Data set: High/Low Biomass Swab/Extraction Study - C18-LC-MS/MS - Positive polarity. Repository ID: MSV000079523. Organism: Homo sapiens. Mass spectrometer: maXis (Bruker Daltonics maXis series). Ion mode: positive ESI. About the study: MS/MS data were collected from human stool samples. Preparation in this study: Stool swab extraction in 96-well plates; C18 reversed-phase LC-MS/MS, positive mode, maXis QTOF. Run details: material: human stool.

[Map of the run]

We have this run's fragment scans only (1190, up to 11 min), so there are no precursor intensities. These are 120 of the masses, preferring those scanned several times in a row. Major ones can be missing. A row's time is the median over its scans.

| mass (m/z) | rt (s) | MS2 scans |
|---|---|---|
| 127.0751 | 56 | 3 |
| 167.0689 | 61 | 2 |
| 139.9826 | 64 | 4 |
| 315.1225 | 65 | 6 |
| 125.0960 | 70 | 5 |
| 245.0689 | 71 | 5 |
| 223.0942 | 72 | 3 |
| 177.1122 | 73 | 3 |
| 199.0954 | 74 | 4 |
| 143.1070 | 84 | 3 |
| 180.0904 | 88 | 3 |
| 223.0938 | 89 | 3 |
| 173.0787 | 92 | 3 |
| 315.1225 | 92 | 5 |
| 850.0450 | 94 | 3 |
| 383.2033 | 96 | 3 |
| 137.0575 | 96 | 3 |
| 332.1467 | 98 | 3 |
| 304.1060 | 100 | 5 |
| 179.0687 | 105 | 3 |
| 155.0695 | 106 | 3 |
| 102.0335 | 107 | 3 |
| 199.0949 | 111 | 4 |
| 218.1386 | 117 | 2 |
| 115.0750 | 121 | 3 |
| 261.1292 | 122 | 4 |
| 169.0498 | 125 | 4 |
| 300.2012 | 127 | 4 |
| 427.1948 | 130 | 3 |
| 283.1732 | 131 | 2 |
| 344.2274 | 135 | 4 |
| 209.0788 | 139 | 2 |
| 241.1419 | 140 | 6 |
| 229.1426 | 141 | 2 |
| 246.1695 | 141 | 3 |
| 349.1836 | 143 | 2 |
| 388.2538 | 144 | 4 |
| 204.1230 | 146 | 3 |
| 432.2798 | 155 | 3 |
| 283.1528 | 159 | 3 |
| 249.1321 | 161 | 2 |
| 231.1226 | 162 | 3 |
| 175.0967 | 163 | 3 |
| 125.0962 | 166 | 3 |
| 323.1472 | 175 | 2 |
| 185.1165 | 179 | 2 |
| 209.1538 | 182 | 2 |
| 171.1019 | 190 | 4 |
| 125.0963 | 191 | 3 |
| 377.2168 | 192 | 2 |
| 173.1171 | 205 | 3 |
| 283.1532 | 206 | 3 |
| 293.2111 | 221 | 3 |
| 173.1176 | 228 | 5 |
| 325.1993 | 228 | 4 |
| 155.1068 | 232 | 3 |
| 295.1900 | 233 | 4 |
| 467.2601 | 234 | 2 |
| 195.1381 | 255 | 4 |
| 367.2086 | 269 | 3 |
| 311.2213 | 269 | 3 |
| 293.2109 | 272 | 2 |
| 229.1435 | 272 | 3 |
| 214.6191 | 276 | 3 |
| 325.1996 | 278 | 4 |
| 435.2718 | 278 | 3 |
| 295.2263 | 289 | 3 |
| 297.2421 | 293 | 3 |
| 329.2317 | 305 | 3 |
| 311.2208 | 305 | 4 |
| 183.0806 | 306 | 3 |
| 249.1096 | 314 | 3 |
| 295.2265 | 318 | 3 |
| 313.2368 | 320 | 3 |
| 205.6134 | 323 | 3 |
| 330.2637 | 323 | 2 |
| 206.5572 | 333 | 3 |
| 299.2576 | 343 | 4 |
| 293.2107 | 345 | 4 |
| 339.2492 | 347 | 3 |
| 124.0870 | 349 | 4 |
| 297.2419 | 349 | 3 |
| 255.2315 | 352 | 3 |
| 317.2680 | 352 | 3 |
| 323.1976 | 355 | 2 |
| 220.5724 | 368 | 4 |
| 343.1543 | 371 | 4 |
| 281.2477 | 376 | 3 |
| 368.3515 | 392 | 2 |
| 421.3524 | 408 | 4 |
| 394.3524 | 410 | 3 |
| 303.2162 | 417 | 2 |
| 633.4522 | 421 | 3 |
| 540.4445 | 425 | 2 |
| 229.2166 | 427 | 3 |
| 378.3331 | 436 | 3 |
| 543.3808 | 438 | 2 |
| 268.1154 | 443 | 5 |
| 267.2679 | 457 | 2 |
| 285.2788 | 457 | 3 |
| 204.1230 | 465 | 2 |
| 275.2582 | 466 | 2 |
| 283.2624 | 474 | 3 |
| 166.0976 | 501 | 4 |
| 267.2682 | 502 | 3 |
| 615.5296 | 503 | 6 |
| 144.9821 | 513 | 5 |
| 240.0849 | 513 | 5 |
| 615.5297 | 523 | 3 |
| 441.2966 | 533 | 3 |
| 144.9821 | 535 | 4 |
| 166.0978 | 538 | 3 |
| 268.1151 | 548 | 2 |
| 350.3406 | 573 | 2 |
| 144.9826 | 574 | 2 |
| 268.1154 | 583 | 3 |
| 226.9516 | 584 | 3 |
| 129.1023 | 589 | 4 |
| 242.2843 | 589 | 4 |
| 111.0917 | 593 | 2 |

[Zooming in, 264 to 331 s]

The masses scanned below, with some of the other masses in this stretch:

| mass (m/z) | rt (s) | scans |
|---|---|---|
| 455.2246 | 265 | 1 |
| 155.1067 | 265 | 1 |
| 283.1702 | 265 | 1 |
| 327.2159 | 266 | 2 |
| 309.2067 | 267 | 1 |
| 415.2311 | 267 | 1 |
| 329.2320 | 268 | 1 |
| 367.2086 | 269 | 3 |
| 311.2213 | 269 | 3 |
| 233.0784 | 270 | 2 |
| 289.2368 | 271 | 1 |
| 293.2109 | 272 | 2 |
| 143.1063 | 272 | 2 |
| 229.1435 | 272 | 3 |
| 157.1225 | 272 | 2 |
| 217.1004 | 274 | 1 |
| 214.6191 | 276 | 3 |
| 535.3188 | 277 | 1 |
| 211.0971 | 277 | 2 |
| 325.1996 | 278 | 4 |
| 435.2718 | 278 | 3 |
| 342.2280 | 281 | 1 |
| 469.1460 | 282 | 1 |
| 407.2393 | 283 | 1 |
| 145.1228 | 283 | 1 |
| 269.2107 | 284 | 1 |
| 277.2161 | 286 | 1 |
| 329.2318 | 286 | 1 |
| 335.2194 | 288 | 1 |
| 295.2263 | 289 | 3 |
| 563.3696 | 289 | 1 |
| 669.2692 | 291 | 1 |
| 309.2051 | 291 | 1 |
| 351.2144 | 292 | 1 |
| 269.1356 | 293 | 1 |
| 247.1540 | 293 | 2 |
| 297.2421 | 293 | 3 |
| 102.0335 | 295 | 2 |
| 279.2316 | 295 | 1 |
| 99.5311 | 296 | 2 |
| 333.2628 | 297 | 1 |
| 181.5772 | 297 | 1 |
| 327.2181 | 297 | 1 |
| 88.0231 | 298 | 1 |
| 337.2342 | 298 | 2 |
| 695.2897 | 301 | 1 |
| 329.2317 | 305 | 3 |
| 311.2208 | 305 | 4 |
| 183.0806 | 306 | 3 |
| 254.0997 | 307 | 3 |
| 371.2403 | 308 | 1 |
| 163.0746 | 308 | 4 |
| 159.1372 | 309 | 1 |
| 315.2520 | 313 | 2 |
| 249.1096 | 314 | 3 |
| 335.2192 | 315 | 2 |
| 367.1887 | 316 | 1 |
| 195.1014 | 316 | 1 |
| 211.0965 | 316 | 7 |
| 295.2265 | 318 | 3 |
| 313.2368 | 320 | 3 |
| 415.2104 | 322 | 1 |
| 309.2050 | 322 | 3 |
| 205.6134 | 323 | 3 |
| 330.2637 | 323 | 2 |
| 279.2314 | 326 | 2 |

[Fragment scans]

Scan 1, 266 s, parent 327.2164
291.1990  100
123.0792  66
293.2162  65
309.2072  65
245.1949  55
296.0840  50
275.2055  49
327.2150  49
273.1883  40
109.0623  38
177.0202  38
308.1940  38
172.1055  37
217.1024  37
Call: Tentative composition C18H31O5+. Much of the strong signal is not assigned to this ion.

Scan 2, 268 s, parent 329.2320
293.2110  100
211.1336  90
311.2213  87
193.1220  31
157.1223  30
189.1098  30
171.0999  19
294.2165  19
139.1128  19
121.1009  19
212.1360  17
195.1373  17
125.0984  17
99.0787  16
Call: Likely formula C18H32O5 ([M+H]+, ion C18H33O5+).
Fragment ions:
121.1009: C9H13+
139.1128: C9H15O+
157.1223: C9H17O2+
195.1373: C12H19O2+
211.1336: C12H19O3+
293.2110: C18H29O3+ loss of 2 H2O
311.2213: C18H31O4+ loss of H2O

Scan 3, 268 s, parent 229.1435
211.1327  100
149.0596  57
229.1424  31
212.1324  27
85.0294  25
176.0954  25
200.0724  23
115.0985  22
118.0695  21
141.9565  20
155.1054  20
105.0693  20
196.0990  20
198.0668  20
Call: Tentative composition C12H21O4+. Much of the strong signal is not assigned to this ion.

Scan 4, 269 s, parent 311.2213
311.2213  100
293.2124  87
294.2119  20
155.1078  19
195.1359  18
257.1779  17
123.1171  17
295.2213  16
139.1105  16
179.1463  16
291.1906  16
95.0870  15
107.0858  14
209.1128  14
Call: Appears at about the same time as scan 2, and together they fit one molecule, C18H32O5, as [M+H]+ there and [M+H-H2O]+ here. The ion is then C18H31O4+.

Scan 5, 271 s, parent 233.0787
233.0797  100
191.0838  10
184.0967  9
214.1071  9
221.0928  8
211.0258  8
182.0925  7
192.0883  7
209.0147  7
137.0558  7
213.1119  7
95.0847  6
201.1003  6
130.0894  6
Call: Tentative composition C11H14NaO4+. Another ion of the same compound would help confirm this.

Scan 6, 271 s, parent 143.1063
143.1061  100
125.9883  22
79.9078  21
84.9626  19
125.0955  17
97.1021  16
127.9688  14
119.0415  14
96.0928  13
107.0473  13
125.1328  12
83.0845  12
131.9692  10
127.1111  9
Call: Tentative composition C8H15O2+.

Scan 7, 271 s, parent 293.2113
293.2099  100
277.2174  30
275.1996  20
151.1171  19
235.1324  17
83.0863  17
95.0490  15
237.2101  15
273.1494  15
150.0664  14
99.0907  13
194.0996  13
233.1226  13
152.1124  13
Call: Tentative composition C18H29O3+. Much of the strong signal is not assigned to this ion.

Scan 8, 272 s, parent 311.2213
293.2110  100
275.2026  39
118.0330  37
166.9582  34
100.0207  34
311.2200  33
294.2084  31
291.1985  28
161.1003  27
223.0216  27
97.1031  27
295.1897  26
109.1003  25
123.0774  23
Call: Appears at about the same time as scan 2, and together they fit one molecule, C18H32O5, as [M+H]+ there and [M+H-H2O]+ here. So this ion is probably C18H31O4+.

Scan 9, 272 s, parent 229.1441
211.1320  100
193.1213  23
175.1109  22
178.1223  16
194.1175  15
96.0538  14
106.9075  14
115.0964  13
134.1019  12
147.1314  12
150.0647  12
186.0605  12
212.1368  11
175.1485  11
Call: Tentative composition C12H21O4+. Much of the strong signal is not assigned to this ion.

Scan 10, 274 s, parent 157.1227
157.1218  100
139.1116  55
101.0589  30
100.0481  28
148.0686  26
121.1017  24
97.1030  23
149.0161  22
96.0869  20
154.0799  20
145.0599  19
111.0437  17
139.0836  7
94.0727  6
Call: Likely formula C9H16O2 ([M+H]+, ion C9H17O2+).

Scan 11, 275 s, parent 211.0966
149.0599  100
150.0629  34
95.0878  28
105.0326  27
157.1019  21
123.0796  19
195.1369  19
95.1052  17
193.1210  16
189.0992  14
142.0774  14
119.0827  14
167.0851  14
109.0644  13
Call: Tentative composition C11H15O4+. Much of the strong signal is not assigned to this ion.

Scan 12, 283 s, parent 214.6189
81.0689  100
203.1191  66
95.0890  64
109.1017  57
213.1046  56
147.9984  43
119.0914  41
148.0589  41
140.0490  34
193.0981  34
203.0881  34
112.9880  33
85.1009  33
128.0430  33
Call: No formula scored well. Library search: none.

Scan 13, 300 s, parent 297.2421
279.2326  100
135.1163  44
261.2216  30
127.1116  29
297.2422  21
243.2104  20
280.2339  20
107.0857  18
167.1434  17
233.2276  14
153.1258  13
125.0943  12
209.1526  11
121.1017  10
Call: Composition C18H33O3+; not identified further.
Fragment ions:
107.0857: C8H11+
121.1017: C9H13+
127.1116: C8H15O+
135.1163: C10H15+
167.1434: C11H19O+
209.1526: C13H21O2+ loss of C5H12O
233.2276: C17H29+ loss of CH2O2 + H2O
243.2104: C18H27+ loss of 3 H2O
261.2216: C18H29O+ loss of 2 H2O
279.2326: C18H31O2+ loss of H2O
297.2422: C18H33O3+ precursor

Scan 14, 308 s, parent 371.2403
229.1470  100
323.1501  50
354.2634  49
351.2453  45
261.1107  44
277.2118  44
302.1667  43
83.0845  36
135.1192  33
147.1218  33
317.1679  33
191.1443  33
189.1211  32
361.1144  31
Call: By mass alone: 83.0845 C6H11+. No formula scored well. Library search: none.

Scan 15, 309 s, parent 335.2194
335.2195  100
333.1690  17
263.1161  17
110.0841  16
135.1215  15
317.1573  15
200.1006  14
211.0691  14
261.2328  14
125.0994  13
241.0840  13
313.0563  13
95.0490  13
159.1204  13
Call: Composition C18H32NaO4+; not identified further. Another ion of the same compound would help confirm this. Much of the strong signal is not assigned to this ion.

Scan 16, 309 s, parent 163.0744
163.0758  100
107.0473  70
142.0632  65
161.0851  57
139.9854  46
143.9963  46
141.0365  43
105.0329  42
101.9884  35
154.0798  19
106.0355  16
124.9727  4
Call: Composition C10H11O2+; not identified further. This scan alone may not settle the call. Much of the strong signal is not assigned to this ion.

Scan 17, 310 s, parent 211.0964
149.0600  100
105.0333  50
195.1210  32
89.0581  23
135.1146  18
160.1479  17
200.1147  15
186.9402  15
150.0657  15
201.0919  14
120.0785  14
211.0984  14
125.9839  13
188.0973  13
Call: Tentative composition C11H15O4+. Much of the strong signal is not assigned to this ion.

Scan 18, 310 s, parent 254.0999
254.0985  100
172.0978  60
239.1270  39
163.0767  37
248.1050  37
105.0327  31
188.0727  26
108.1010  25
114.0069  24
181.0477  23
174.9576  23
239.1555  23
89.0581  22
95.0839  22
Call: Tentative composition C10H17NNaO5+. This scan alone may not settle the call. Much of the strong signal is not assigned to this ion.

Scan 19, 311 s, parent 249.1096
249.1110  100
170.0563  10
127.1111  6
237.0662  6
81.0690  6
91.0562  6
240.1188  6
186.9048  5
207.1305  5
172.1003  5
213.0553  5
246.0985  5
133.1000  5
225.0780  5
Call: Tentative composition C12H18NaO4+. This scan alone may not settle the call.

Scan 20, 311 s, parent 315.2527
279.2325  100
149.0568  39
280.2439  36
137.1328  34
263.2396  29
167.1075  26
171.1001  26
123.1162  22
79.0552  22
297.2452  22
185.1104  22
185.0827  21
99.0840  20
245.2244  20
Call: Likely formula C18H34O4 ([M+H]+, ion C18H35O4+). Much of the strong signal is not assigned to this ion.

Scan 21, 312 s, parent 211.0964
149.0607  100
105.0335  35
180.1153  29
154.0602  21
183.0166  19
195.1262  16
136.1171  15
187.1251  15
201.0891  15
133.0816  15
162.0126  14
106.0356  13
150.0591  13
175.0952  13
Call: Likely formula C11H14O4 ([M+H]+, ion C11H15O4+). Much of the strong signal is not assigned to this ion.

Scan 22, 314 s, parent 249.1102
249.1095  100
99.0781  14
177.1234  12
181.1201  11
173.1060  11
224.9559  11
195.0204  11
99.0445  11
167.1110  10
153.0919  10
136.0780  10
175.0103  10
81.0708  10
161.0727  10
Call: Tentative composition C12H18NaO4+. This scan alone may not settle the call.

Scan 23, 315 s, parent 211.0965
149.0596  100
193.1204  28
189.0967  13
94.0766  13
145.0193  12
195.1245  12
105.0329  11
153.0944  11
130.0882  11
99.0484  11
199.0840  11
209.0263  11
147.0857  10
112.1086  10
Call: Tentative composition C11H15O4+. Much of the strong signal is not assigned to this ion.

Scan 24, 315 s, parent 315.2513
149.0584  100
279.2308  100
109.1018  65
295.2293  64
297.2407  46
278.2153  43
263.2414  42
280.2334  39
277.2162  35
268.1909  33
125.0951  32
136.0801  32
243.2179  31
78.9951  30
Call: Composition C18H35O4+; not identified further. This scan alone may not settle the call. Much of the strong signal is not assigned to this ion.

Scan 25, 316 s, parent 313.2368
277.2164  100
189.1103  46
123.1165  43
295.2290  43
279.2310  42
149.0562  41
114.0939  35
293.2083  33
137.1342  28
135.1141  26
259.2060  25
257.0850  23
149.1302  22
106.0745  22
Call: Tentative composition C18H33O4+.

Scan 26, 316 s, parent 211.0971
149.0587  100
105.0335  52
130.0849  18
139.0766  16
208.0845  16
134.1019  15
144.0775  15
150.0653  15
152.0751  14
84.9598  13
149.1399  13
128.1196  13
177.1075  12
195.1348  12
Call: Likely formula C11H14O4 ([M+H]+, ion C11H15O4+). Much of the strong signal is not assigned to this ion.

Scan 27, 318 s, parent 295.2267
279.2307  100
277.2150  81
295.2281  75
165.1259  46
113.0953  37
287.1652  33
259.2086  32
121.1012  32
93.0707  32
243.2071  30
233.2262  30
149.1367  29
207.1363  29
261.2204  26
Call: Composition C18H31O3+; not identified further.

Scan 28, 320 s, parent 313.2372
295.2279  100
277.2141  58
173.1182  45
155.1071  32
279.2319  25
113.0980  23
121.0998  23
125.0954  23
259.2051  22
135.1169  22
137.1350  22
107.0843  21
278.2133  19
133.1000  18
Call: Composition C18H33O4+; not identified further.

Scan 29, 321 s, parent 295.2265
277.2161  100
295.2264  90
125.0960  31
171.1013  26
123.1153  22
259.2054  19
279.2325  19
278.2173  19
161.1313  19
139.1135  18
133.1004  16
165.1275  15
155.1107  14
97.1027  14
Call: Composition C18H31O3+; not identified further.
Fragment ions:
97.1027: C7H13+
125.0960: C8H13O+
133.1004: C10H13+
161.1313: C12H17+
165.1275: C11H17O+
171.1013: C9H15O3+
259.2054: C18H27O+ loss of 2 H2O
277.2161: C18H29O2+ loss of H2O
295.2264: C18H31O3+ precursor

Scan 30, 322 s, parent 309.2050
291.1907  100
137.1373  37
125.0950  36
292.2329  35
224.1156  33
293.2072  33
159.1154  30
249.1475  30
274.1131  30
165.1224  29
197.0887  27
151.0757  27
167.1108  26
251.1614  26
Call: Tentative composition C18H29O4+. This scan alone may not settle the call. Much of the strong signal is not assigned to this ion.

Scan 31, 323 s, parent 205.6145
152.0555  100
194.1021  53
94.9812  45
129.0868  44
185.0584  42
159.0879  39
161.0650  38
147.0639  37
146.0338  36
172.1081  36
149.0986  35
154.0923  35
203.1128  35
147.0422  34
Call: No formula scored well. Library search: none.

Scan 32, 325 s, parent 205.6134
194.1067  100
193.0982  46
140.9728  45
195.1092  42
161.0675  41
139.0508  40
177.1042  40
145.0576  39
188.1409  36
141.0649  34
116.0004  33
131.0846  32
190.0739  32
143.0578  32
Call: No formula scored well. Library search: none.

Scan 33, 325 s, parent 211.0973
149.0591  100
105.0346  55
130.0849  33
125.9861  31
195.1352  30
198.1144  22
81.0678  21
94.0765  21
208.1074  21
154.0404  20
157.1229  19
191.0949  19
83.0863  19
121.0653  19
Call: Tentative composition C11H15O4+. Much of the strong signal is not assigned to this ion.

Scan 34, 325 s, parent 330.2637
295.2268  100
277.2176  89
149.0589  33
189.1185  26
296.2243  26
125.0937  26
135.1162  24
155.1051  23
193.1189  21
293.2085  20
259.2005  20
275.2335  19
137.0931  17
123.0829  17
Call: Tentative composition C18H36NO4+. Much of the strong signal is not assigned to this ion.

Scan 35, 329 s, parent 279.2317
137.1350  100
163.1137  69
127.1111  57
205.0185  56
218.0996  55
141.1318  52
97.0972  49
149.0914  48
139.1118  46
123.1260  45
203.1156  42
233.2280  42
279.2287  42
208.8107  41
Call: Tentative composition C18H31O2+. Much of the strong signal is not assigned to this ion.

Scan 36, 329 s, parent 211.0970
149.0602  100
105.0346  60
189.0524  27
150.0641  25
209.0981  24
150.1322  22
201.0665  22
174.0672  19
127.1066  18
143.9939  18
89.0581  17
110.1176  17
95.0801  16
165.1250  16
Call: Likely formula C11H14O4 ([M+H]+, ion C11H15O4+). Much of the strong signal is not assigned to this ion.

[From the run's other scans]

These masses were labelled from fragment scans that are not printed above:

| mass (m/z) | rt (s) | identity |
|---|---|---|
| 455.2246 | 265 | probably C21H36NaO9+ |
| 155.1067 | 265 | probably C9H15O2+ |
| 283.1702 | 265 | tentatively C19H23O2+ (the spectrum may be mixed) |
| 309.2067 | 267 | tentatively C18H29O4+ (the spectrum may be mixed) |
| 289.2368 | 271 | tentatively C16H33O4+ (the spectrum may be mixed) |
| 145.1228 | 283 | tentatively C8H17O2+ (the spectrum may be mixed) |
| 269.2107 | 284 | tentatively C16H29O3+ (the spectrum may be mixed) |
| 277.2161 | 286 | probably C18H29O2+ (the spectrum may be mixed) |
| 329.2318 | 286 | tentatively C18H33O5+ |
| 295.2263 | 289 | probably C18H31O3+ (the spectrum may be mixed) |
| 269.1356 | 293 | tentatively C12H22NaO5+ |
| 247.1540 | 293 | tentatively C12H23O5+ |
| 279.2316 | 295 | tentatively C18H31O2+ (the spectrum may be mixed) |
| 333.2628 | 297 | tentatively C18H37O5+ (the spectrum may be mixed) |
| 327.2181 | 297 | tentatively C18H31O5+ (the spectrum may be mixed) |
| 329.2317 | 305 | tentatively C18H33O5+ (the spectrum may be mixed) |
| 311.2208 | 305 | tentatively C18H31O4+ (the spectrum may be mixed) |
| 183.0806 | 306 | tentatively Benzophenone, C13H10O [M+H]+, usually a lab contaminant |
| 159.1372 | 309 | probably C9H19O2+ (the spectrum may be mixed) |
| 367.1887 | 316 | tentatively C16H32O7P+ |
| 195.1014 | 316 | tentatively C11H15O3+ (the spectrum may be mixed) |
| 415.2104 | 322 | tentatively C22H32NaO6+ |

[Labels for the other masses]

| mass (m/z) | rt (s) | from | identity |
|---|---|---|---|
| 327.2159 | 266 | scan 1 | tentatively C18H31O5+ (the spectrum may be mixed) |
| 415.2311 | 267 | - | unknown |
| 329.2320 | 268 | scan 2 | probably C18H32O5 [M+H]+ |
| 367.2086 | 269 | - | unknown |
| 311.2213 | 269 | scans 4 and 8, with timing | probably [M+H-H2O]+ of the molecule that gives 329.2320 (C18H32O5) |
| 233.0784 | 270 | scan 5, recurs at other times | tentatively C11H14NaO4+ (perhaps background, or a peak's tail) |
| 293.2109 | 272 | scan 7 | tentatively C18H29O3+ (the spectrum may be mixed) |
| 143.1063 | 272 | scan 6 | tentatively C8H15O2+ |
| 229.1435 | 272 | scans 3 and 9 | tentatively C12H21O4+ (the spectrum may be mixed) |
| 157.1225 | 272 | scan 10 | probably C9H16O2 [M+H]+ |
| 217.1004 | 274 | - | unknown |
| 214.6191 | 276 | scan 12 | unknown |
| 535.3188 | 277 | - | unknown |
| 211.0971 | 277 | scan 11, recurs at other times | tentatively C11H15O4+ (the spectrum may be mixed) (perhaps background, or a peak's tail) |
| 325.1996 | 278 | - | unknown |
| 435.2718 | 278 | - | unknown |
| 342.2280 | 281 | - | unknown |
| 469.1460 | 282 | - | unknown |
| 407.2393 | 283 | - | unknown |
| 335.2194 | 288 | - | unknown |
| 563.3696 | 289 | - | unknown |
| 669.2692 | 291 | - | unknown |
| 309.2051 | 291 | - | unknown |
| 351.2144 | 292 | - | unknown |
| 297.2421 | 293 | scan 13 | C18H33O3+ |
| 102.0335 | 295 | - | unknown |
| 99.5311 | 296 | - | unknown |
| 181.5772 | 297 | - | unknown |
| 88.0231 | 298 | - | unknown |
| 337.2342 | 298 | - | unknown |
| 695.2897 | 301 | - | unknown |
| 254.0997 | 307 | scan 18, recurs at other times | tentatively C10H17NNaO5+ (the spectrum may be mixed) (perhaps background, or a peak's tail) |
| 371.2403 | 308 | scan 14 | unknown |
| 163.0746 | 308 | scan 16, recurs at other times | probably C10H11O2+ (the spectrum may be mixed) (perhaps background, or a peak's tail) |
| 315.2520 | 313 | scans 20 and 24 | probably C18H34O4 [M+H]+ (the spectrum may be mixed) |
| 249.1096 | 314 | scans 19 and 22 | tentatively C12H18NaO4+ |
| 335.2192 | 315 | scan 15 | probably C18H32NaO4+ (the spectrum may be mixed) |
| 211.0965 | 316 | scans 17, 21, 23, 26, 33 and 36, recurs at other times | probably C11H14O4 [M+H]+ (the spectrum may be mixed) (perhaps background, or a peak's tail) |
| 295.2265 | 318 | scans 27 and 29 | probably C18H31O3+ |
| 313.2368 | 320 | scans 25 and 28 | tentatively C18H33O4+ |
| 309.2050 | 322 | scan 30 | tentatively C18H29O4+ (the spectrum may be mixed) |
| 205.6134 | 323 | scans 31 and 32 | unknown |
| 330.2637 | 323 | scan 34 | tentatively C18H36NO4+ (the spectrum may be mixed) |
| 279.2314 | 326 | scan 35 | tentatively C18H31O2+ (the spectrum may be mixed) |

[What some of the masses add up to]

- At 268 s, 2 masses probably come from one molecule, C18H32O5: 329.2320 [M+H]+ and 311.2213 [M+H-H2O]+.